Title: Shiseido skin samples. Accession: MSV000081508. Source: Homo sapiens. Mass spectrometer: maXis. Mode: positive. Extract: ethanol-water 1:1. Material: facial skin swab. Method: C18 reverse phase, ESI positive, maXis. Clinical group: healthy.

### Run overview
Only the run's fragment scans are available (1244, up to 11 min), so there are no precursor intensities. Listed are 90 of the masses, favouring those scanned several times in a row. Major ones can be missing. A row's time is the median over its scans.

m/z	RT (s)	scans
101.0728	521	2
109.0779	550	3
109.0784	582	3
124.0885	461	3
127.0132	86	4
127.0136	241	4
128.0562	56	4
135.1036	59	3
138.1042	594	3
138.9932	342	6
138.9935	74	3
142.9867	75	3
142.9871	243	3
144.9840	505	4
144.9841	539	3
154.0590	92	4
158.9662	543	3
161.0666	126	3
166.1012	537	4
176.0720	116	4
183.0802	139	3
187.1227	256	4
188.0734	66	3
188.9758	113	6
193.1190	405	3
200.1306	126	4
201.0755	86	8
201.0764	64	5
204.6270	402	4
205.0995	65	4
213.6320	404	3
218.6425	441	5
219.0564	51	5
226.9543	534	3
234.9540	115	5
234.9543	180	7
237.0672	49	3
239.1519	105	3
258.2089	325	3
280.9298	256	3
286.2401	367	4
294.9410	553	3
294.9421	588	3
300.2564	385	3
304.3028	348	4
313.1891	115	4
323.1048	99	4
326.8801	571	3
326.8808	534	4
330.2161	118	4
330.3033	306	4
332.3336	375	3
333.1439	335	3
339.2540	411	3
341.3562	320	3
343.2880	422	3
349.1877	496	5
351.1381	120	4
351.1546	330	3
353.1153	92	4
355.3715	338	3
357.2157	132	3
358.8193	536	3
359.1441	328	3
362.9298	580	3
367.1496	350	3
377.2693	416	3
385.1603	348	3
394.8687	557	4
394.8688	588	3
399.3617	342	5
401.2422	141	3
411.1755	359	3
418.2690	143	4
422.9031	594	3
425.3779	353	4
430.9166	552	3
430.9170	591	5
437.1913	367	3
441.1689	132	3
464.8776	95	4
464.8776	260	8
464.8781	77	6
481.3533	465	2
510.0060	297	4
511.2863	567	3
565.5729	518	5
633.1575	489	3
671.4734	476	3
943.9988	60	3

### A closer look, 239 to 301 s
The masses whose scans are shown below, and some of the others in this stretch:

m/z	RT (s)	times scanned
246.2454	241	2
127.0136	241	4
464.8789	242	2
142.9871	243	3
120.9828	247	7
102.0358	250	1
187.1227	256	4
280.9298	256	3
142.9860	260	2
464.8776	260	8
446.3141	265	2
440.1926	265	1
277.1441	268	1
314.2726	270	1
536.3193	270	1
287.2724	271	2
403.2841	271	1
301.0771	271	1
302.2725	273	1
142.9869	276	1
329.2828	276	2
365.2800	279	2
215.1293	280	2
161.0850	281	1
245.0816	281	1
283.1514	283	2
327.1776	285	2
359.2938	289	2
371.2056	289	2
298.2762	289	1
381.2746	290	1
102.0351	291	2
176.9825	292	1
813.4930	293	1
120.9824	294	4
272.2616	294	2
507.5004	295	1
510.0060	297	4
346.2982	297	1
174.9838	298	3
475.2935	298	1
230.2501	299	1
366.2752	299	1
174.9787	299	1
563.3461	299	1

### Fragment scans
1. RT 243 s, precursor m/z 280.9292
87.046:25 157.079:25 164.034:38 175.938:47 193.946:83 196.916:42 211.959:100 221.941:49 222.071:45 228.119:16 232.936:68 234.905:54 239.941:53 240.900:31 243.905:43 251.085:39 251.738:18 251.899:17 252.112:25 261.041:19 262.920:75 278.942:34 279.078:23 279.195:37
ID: Neutral losses: H2O to 262.920.

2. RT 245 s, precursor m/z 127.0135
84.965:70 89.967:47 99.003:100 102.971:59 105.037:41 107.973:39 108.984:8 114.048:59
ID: Likely inorganic or metal-containing ion. A better scan would help confirm this.

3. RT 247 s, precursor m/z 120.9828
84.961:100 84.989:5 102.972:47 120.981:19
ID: Likely inorganic or metal-containing ion. A better scan would help confirm this.

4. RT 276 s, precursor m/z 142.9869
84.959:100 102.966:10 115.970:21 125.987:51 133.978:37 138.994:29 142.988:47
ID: Likely inorganic or metal-containing ion.

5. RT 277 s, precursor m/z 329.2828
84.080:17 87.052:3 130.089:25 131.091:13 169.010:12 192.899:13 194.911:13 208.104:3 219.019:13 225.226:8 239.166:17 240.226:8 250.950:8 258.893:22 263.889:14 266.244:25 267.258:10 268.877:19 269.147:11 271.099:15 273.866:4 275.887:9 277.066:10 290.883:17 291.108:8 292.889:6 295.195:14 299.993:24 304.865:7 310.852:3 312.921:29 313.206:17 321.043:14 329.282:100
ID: Ion formula probably C18H37N2O3+. A better scan would help confirm this. Some main peaks are unassigned, so the spectrum may be mixed.

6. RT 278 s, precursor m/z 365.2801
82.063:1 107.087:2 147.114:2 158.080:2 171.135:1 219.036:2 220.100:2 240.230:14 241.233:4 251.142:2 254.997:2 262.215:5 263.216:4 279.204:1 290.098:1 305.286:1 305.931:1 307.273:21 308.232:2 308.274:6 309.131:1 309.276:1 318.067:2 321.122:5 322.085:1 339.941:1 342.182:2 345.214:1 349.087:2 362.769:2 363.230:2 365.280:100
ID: [M+Na]+ of C19H38N2O3; a weak lead is Lauramidopropyl betaine, CCCCCCCCCCCC(=O)NCCC[N+](C)(C)CC(=O)[O-] or something close to it. A better scan would help confirm this.

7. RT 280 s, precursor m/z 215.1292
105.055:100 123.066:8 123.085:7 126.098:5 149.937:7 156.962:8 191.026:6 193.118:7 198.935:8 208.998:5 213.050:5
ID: Tentative formulas, best first: C11H19O4+ 0.14.

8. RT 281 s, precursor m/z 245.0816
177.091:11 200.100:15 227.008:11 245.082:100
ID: Ion formula probably C12H14NaO4+. Another ion of the same compound would help confirm this.

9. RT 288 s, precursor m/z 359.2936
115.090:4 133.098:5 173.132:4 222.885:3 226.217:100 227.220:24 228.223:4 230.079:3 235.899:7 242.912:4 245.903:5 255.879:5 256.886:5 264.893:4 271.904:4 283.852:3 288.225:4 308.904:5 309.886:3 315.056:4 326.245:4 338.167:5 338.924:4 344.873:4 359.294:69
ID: Ion formula probably C19H39N2O4+. A better scan would help confirm this.
Structure candidates for C19H38N2O4 [M+H]+, most likely first: 9% CCCCCCCCCCCC(=O)NCCN(CCO)C(C)C(=O)O; 7% CCCCCCCCCCCC(=O)NCCN(CCO)CCC(=O)O; 84% other

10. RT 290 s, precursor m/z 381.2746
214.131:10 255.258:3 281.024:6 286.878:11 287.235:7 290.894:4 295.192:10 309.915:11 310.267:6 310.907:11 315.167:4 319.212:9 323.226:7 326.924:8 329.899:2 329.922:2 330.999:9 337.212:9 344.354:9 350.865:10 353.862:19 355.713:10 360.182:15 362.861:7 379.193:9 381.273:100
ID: Ion formula C19H38N2NaO4+; adduct and structure open. Another ion of the same compound would help confirm this.

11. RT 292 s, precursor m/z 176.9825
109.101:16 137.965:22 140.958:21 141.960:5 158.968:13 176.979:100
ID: Likely inorganic or metal-containing ion. A better scan would help confirm this.

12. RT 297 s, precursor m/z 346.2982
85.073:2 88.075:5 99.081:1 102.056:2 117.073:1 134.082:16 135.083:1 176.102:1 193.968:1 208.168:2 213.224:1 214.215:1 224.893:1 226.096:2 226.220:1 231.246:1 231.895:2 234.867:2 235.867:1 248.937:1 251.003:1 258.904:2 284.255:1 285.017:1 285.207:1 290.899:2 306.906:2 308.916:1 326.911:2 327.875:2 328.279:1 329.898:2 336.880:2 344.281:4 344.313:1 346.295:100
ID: Ion formula probably C19H40NO4+. A better scan would help confirm this.

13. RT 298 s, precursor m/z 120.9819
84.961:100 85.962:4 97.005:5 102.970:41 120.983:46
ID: Likely inorganic or metal-containing ion. A better scan would help confirm this.

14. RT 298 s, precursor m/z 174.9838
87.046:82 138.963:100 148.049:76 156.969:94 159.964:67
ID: Likely inorganic or metal-containing ion. A better scan would help confirm this.

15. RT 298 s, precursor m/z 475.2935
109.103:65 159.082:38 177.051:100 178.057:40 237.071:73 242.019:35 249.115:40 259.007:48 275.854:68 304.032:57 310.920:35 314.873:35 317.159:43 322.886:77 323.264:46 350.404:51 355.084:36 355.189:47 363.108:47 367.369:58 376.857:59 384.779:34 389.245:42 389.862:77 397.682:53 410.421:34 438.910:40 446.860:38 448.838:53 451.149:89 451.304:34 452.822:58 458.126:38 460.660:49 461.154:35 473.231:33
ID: Ion formula probably C22H44NaO9+. Another ion of the same compound would help confirm this. Some main peaks are unassigned, so the spectrum may be mixed.

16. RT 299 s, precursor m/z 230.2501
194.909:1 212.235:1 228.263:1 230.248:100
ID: Ion formula C14H32NO+; adduct and structure open. A better scan would help confirm this.

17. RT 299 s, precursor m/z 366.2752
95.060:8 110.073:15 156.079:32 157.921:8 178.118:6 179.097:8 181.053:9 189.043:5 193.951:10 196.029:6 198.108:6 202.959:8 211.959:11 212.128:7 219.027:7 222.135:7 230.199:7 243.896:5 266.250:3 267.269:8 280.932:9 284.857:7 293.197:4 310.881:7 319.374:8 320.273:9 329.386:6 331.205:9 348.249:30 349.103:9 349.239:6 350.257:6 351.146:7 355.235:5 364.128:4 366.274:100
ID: Ion formula C20H36N3O3+; adduct and structure open. A better scan would help confirm this.

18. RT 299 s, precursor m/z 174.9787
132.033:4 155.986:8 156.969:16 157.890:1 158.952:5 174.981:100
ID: Likely inorganic or metal-containing ion. A better scan would help confirm this.

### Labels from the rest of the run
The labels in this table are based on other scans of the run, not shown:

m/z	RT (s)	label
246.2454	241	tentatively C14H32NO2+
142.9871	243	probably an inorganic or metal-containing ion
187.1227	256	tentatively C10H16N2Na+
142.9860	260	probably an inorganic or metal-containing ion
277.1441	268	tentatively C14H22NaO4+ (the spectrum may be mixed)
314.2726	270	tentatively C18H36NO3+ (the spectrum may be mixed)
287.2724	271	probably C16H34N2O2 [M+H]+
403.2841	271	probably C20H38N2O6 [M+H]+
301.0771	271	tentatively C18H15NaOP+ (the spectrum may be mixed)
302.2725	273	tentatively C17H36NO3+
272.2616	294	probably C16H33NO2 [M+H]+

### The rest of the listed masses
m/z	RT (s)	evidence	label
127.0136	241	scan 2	probably an inorganic or metal-containing ion
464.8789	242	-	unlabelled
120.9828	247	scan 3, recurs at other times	probably an inorganic or metal-containing ion (perhaps background, or a peak's tail)
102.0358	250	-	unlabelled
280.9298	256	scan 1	unlabelled
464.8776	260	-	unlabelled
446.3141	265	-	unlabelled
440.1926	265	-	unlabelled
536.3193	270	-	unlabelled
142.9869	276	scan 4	probably an inorganic or metal-containing ion
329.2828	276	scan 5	tentatively C18H37N2O3+ (the spectrum may be mixed)
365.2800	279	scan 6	tentatively Lauramidopropyl betaine or an isomer, C19H38N2O3 [M+Na]+, usually a lab contaminant
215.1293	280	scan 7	unlabelled
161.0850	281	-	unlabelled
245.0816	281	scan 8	tentatively C12H14NaO4+
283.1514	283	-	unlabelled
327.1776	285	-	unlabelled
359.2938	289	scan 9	tentatively C19H39N2O4+
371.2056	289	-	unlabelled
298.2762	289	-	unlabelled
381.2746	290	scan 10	probably C19H38N2NaO4+
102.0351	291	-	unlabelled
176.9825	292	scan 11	probably an inorganic or metal-containing ion
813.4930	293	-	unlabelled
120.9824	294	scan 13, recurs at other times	probably an inorganic or metal-containing ion (perhaps background, or a peak's tail)
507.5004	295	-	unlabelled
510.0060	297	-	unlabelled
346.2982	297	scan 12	tentatively C19H40NO4+
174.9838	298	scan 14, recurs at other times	probably an inorganic or metal-containing ion (perhaps background, or a peak's tail)
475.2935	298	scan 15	tentatively C22H44NaO9+ (the spectrum may be mixed)
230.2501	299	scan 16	probably C14H32NO+
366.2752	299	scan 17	probably C20H36N3O3+
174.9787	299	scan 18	probably an inorganic or metal-containing ion
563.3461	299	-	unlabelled